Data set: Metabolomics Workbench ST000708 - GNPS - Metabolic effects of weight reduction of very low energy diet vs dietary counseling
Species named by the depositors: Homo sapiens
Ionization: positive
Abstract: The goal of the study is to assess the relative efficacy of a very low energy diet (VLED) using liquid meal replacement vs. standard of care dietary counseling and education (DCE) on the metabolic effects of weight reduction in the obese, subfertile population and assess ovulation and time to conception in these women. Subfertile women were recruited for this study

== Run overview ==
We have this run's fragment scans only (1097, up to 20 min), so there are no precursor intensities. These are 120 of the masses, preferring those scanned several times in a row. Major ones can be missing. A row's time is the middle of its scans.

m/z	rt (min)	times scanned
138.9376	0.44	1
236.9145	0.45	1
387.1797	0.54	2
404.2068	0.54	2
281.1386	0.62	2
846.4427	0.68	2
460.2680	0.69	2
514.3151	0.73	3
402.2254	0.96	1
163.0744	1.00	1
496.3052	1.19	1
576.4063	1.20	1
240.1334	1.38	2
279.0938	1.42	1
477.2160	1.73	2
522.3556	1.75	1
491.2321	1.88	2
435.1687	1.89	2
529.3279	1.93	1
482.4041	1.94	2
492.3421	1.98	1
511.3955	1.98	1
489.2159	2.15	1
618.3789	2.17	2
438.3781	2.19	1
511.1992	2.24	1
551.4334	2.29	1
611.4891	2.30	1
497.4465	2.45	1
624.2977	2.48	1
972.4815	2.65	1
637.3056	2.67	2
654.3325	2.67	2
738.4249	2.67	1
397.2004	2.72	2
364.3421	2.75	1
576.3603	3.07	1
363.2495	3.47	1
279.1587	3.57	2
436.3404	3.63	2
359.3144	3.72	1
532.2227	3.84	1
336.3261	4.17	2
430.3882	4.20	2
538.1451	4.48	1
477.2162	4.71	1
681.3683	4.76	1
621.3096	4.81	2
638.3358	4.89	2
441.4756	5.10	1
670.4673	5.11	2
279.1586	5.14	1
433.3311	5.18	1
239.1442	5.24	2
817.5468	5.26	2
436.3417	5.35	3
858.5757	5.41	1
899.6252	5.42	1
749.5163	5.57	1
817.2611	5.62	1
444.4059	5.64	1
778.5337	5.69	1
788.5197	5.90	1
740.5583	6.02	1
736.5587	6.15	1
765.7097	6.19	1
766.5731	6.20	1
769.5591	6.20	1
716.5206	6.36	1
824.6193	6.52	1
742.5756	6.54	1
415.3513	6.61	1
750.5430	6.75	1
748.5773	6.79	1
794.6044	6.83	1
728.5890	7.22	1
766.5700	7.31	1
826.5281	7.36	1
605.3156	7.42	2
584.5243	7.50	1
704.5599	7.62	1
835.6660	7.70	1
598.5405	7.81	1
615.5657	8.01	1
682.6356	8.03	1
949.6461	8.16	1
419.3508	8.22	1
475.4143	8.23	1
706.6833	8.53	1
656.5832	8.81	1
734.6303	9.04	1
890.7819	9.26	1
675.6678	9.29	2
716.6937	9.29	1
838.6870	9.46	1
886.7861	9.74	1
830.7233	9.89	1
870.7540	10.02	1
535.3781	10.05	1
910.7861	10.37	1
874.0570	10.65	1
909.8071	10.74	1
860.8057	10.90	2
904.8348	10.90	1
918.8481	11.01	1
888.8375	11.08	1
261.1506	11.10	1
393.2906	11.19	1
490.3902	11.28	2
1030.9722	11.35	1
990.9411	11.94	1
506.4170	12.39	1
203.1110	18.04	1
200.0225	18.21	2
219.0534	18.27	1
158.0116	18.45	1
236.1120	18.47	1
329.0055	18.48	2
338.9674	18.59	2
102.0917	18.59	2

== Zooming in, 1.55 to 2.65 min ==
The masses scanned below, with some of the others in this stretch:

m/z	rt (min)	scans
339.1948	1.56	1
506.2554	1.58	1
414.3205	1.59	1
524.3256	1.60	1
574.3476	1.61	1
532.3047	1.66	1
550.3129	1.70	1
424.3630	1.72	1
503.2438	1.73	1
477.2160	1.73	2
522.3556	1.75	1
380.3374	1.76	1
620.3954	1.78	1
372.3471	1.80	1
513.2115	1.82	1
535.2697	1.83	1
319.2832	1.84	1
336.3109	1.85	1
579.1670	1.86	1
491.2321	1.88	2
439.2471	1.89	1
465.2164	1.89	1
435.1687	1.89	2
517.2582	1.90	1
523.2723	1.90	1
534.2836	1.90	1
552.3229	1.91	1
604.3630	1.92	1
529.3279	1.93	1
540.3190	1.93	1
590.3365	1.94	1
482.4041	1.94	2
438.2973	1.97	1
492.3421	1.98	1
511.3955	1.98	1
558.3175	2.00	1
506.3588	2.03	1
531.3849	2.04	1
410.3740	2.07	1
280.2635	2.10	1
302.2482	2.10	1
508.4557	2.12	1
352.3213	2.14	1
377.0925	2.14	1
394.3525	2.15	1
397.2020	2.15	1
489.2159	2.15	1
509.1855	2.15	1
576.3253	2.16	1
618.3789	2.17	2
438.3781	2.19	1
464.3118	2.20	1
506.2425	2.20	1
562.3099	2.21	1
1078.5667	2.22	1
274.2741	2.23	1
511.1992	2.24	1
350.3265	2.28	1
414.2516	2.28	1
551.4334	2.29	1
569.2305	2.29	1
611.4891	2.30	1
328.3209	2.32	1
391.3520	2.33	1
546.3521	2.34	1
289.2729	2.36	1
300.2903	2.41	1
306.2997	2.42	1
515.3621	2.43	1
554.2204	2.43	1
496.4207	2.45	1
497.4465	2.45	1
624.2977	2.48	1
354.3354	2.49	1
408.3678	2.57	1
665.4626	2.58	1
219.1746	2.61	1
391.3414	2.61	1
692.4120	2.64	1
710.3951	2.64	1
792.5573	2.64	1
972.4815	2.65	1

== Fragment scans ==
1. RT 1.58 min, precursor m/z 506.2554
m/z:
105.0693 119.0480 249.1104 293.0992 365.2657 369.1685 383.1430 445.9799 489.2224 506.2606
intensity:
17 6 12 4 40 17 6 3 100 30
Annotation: Tentative composition C30H36NO6+. Confidence 0.57.
Peaks: 489.2224: C30H33O6+ loss of NH3 | 369.1685: C22H25O5+ loss of C8H11NO | 293.0992: C15H17O6+ | 249.1104: C14H17O4+ | 119.0480: C8H7O+ | 105.0693: C8H9+

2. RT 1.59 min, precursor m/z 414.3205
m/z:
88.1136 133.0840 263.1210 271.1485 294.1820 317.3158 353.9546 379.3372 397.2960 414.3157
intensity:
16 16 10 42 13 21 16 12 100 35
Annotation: No annotation.

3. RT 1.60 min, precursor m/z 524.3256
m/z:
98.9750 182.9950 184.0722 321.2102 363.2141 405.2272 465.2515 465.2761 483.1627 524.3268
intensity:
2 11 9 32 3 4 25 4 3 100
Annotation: Tentative formulas, best first: C25H50NO8S+ 0.14. Mass differences fit C3H9N to 465.2515.

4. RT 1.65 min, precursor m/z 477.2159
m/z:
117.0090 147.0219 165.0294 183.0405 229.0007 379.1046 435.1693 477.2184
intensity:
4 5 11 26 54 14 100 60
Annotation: Tentative composition C22H39O7P2+. Confidence 0.74. Class: Benzene and substituted derivatives.
Peaks: 477.2184: C22H39O7P2+ (precursor) | 435.1693: C19H33O7P2+ loss of C3H6 | 379.1046: C15H25O7P2+ loss of C7H14 | 229.0007: C5H11O6P2+

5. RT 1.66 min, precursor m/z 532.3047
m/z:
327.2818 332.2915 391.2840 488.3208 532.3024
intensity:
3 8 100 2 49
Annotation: Tentative formulas, best first: C26H47NO8P+ 0.33. Mass differences fit C2H8NO4P to 391.2840.

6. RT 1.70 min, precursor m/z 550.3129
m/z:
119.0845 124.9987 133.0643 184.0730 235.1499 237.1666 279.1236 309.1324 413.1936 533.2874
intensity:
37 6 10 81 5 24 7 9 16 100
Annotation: Tentative formulas, best first: C28H44N3O8+ 0.48. Mass differences fit NH3 to 533.2874. Small ions: 119.0845 C9H11+.

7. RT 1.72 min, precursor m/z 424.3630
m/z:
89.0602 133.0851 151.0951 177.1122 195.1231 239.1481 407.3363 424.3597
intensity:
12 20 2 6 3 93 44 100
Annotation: Likely Laureth-5, CCCCCCCCCCCCOCCOCCOCCOCCOCCO or a close isomer (C22H46O6, [M+NH4]+). Confidence 0.78. Class: Organooxygen compounds.
Peaks: 424.3597: C22H50NO6+ (precursor) | 407.3363: C22H47O6+ loss of NH3 | 239.1481: C10H23O6+ loss of C12H27N

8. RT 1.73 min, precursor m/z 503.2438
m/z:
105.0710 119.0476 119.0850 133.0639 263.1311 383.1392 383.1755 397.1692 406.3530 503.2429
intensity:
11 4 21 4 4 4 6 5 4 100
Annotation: Tentative composition C32H31N4O2+. Confidence 0.66.
Peaks: 503.2429: C32H31N4O2+ (precursor) | 397.1692: C29H21N2+ loss of C3H10N2O2 | 383.1755: C25H23N2O2+ loss of C7H8N2 | 383.1392: C27H17N3+• | 263.1311: C18H17NO+• | 133.0639: C9H9O+ | 119.0850: C9H11+ | 119.0476: C6H5N3+•

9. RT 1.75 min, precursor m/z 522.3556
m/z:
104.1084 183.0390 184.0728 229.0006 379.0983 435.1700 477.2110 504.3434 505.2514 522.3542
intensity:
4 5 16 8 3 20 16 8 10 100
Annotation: Tentative composition C26H53NO7P+.

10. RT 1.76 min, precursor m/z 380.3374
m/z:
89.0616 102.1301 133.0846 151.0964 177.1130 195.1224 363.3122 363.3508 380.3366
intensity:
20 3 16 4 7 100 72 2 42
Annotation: [M+NH4]+ of C20H42O5; a weak lead is 3,6,9,12-Tetraoxatetracosan-1-ol, CCCCCCCCCCCCOCCOCCOCCOCCO or something close to it. This scan alone may not settle the call. Confidence 0.58.
Peaks: 380.3366: C20H46NO5+ (precursor) | 195.1224: C8H19O5+ loss of C12H27N | 151.0964: C6H15O4+

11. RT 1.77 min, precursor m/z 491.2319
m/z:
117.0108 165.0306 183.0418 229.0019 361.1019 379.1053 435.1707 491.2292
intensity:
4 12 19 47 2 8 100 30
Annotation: Tentative composition C23H41O7P2+. Confidence 0.59. Class: Benzene and substituted derivatives.
Peaks: 491.2292: C23H41O7P2+ (precursor) | 435.1707: C19H33O7P2+ loss of C4H8 | 379.1053: C15H25O7P2+ loss of C8H16 | 229.0019: C5H11O6P2+ | 165.0306: C5H10O4P+

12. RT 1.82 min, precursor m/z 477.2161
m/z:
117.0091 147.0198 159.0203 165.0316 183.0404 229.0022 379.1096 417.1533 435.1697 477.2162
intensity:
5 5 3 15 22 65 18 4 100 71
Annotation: Tentative composition C22H39O7P2+. Confidence 0.74. Class: Benzene and substituted derivatives.
Peaks: 477.2162: C22H39O7P2+ (precursor) | 435.1697: C19H33O7P2+ loss of C3H6 | 229.0022: C5H11O6P2+ | 165.0316: C5H10O4P+ | 147.0198: C5H8O3P+

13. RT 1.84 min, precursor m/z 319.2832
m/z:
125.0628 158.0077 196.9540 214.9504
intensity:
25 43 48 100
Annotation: Tentative composition C18H39O4+. Another ion of the same compound would help confirm this.

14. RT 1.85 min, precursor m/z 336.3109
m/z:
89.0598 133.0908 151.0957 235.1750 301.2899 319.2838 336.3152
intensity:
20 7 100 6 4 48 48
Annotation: Likely Triethylene Glycol Monododecyl Ether, CCCCCCCCCCCCOCCOCCOCCO or a close isomer (C18H38O4, [M+NH4]+). Confidence 0.79. Class: Organooxygen compounds.
Peaks: 319.2838: C18H39O4+ loss of NH3 | 151.0957: C6H15O4+ loss of C12H27N

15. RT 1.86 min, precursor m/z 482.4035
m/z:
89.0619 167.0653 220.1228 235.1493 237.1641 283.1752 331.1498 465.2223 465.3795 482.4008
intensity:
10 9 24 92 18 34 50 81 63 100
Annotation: Tentative composition C25H56NO7+. This scan alone may not settle the call.

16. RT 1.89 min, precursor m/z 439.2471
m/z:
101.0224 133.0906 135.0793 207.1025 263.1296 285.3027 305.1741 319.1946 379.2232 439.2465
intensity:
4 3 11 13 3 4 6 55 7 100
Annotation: Mass differences fit C2H4O2 to 379.2232. Small ions: 101.0224 C4H5O3+.

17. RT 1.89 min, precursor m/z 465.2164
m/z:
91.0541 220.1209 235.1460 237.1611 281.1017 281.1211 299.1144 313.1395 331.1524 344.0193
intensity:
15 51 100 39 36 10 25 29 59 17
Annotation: Small ions: 91.0541 C7H7+.

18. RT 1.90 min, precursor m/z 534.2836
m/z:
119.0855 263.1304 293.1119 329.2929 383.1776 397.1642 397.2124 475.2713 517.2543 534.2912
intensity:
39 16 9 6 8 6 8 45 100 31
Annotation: Tentative formulas, best first: C24H44N3O8S+ 0.47. Mass differences fit NH3 to 517.2543. Small ions: 119.0855 C9H11+.

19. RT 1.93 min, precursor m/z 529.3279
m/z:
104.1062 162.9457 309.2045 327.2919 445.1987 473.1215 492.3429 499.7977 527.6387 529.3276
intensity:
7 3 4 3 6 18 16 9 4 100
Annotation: Small ions: 104.1062 C5H14NO+. Possible markers: 104.1062 (choline).

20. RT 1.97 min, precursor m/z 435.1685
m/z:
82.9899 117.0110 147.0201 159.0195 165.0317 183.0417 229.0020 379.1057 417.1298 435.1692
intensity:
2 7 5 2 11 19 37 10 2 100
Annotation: Likely formula C19H32O7P2 ([M+H]+, ion C19H33O7P2+). Confidence 0.81.
Candidates for C19H32O7P2 [M+H]+, with the chance of each: 0.18 CC(C)(C)c1ccc(OP2OCC(CO)(COP(O)O)CO2)c(C(C)(C)C)c1 (in silico) | 0.82 other
Peaks: 435.1692: C19H33O7P2+ (precursor) | 379.1057: C15H25O7P2+ loss of C4H8 | 229.0020: C5H11O6P2+ | 165.0317: C5H10O4P+ | 159.0195: C6H8O3P+ | 147.0201: C5H8O3P+ | 82.9899: H4O3P+

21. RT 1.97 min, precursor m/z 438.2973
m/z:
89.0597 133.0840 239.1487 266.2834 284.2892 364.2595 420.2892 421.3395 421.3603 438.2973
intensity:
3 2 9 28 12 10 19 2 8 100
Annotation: Tentative composition C21H45NO6P+. This spectrum alone may not be enough to confirm it.

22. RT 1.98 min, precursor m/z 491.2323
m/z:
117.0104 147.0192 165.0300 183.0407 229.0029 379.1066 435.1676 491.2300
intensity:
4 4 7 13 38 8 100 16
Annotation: Tentative composition C23H41O7P2+. Confidence 0.59. Class: Benzene and substituted derivatives.
Peaks: 491.2300: C23H41O7P2+ (precursor) | 435.1676: C19H33O7P2+ loss of C4H8 | 379.1066: C15H25O7P2+ loss of C8H16 | 165.0300: C5H10O4P+ | 147.0192: C5H8O3P+

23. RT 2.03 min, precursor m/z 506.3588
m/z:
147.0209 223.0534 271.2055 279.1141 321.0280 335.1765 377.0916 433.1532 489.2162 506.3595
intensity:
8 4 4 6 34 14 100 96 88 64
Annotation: Tentative composition C26H53NO6P+. Some main peaks are unassigned, so the spectrum may be mixed.

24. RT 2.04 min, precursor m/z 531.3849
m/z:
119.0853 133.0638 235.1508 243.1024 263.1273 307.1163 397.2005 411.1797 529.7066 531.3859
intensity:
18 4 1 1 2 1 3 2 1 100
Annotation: Likely formula C27H56O8 ([M+Na]+, ion C27H56NaO8+). Confidence 0.80. Class: Organooxygen compounds. Another ion of the same compound would help confirm this.
Peaks: 531.3859: C27H56NaO8+ (precursor) | 133.0638: C9H9O+ | 119.0853: C9H11+

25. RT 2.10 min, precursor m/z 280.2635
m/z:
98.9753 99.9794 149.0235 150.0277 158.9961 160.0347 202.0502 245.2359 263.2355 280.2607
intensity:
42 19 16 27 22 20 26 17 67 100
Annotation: Tentative composition C18H34NO+. Some main peaks are unassigned, so the spectrum may be mixed.

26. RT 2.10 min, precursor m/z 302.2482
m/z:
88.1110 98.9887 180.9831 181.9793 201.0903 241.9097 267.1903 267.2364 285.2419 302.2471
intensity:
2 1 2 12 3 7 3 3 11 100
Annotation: Tentative composition C20H32NO+.

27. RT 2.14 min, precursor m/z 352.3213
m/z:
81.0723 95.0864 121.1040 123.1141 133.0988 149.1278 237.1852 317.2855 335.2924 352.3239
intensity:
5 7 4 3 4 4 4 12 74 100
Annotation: Tentative formulas, best first: C22H42NO2+ 0.85. Top candidate: [M+H]+ of C22H41NO2. Assuming C22H42NO2+: assigned ions: 335.2924 C22H39O2+, 237.1852 C15H25O2+, 95.0864 C7H11+. Mass differences fit NH3 to 335.2924.

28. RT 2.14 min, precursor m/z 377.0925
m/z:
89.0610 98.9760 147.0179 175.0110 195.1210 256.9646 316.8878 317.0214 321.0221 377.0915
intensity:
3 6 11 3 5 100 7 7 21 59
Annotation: Reads as iron adduct ion (FeC17H23NO5+). Confidence 0.82.

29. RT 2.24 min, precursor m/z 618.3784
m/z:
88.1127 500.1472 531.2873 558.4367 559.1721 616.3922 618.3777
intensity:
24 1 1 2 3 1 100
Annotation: Tentative formulas, best first: C38H52NO6+ 0.10. Small ions: 88.1127 C5H14N+.

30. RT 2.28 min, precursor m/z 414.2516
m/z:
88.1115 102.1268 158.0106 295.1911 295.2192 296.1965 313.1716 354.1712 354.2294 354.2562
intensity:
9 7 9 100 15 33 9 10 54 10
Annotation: Mass differences fit C2H4O2 to 354.2294. Small ions: 102.1268 C6H16N+, 88.1115 C5H14N+.

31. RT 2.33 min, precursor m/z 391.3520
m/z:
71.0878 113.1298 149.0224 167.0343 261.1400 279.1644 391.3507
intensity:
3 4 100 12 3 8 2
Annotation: Tentative composition C21H47N2O4+. Another ion of the same compound would help confirm this.

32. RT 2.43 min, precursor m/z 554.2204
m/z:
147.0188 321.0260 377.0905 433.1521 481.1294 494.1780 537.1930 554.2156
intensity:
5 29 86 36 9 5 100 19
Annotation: Mass differences fit NH3 to 537.1930.

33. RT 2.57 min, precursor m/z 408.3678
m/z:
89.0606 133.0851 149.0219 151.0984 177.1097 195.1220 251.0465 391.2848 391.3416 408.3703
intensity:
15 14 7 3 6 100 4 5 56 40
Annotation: [M+NH4]+ of C22H46O5; a weak lead is 2-[2-[2-(2-tetradecoxyethoxy)ethoxy]ethoxy]ethanol, CCCCCCCCCCCCCCOCCOCCOCCOCCO or something close to it. Confidence 0.51. Class: Organooxygen compounds.
Peaks: 408.3703: C22H50NO5+ (precursor) | 391.3416: C22H47O5+ loss of NH3 | 195.1220: C8H19O5+

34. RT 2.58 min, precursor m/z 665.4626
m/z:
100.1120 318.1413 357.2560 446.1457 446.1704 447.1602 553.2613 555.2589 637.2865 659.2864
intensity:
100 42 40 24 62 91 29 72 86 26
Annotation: Small ions: 100.1120 C6H14N+.

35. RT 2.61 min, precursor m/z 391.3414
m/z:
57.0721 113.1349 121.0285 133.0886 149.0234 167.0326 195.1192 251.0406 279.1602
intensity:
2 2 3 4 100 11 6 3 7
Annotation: Elutes with scan 33, and together they fit one molecule, C22H46O5, as [M+NH4]+ there and [M+H]+ here. So this ion is probably C22H47O5+.

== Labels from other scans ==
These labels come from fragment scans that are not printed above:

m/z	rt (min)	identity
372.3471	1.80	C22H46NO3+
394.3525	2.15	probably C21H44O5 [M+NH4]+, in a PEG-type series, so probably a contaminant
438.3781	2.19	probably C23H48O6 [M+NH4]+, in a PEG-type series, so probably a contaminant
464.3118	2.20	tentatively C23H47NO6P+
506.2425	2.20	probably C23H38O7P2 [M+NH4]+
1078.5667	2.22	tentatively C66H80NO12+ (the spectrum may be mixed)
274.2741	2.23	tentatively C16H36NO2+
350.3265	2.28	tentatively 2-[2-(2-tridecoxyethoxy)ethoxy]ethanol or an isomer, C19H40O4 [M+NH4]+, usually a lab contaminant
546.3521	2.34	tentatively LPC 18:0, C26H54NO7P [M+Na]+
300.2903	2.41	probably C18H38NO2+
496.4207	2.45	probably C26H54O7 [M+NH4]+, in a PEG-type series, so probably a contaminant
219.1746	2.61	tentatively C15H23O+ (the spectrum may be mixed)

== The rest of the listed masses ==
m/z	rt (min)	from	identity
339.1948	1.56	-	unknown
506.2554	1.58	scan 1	tentatively C30H36NO6+
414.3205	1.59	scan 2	unknown
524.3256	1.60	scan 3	unknown
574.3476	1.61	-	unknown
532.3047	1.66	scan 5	unknown
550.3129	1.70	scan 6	unknown
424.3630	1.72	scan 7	likely Laureth-5 or an isomer, C22H46O6 [M+NH4]+, usually a lab contaminant
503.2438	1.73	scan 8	tentatively C32H31N4O2+
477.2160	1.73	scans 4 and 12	tentatively C22H39O7P2+
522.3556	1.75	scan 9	tentatively C26H53NO7P+
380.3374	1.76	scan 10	tentatively 3,6,9,12-Tetraoxatetracosan-1-ol or an isomer, C20H42O5 [M+NH4]+, usually a lab contaminant
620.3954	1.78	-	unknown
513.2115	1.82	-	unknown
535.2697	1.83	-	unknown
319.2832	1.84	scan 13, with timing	probably [M+H]+ of the molecule that gives 336.3109 (likely Triethylene Glycol Monododecyl Ether or an isomer), usually a lab contaminant
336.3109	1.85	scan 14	likely Triethylene Glycol Monododecyl Ether or an isomer, C18H38O4 [M+NH4]+, usually a lab contaminant
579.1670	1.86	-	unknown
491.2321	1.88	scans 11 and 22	tentatively C23H41O7P2+
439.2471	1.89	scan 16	unknown
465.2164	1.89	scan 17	unknown
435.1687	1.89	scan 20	probably C19H32O7P2 [M+H]+
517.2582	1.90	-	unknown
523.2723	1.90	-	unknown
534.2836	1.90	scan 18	unknown
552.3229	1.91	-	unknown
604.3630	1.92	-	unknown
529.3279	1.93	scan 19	unknown
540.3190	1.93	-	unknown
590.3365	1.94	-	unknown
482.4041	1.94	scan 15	tentatively C25H56NO7+, in a PEG-type series, so probably a contaminant
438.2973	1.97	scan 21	tentatively C21H45NO6P+
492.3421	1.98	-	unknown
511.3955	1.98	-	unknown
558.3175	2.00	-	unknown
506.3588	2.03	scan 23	tentatively C26H53NO6P+ (the spectrum may be mixed)
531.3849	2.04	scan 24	probably C27H56O8 [M+Na]+
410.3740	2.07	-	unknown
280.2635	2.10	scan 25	tentatively C18H34NO+ (the spectrum may be mixed)
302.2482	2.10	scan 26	tentatively C20H32NO+
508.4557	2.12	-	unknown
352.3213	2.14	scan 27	unknown
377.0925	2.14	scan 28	probably an iron adduct ion
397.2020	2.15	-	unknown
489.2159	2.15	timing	probably [M+H]+ of the molecule that gives 506.2425 (C23H38O7P2)
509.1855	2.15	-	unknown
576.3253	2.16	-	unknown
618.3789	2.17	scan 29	unknown
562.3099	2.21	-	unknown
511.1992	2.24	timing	probably [M+Na]+ of the molecule that gives 506.2425 (C23H38O7P2)
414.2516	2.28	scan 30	unknown
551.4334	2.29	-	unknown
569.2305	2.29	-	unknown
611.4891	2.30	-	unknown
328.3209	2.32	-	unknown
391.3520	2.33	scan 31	tentatively C21H47N2O4+
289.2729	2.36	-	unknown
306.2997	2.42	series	likely an ethoxylated polymer, one of a series with steps of C2H4O
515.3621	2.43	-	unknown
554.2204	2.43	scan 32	unknown
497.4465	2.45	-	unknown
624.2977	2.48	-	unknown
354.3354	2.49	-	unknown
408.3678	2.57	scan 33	tentatively 2-[2-[2-(2-tetradecoxyethoxy)ethoxy]ethoxy]ethanol or an isomer, C22H46O5 [M+NH4]+, usually a lab contaminant
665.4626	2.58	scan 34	unknown
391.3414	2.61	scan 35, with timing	probably [M+H]+ of the molecule that gives 408.3678 (C22H46O5), usually a lab contaminant
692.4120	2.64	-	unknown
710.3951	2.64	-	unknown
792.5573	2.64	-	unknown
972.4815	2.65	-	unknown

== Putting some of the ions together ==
- At 1.85 min, 2 masses probably come from one molecule, likely Triethylene Glycol Monododecyl Ether or an isomer (C18H38O4), usually a lab contaminant: 336.3109 [M+NH4]+ and 319.2832 [M+H]+.
- At 2.20 min, 3 masses probably come from one molecule, C23H38O7P2: 506.2425 [M+NH4]+, 489.2159 [M+H]+ and 511.1992 [M+Na]+.
- At 2.57 min, 2 masses probably come from one molecule, tentatively 2-[2-[2-(2-tetradecoxyethoxy)ethoxy]ethoxy]ethanol or an isomer (C22H46O5), usually a lab contaminant: 408.3678 [M+NH4]+ and 391.3414 [M+H]+.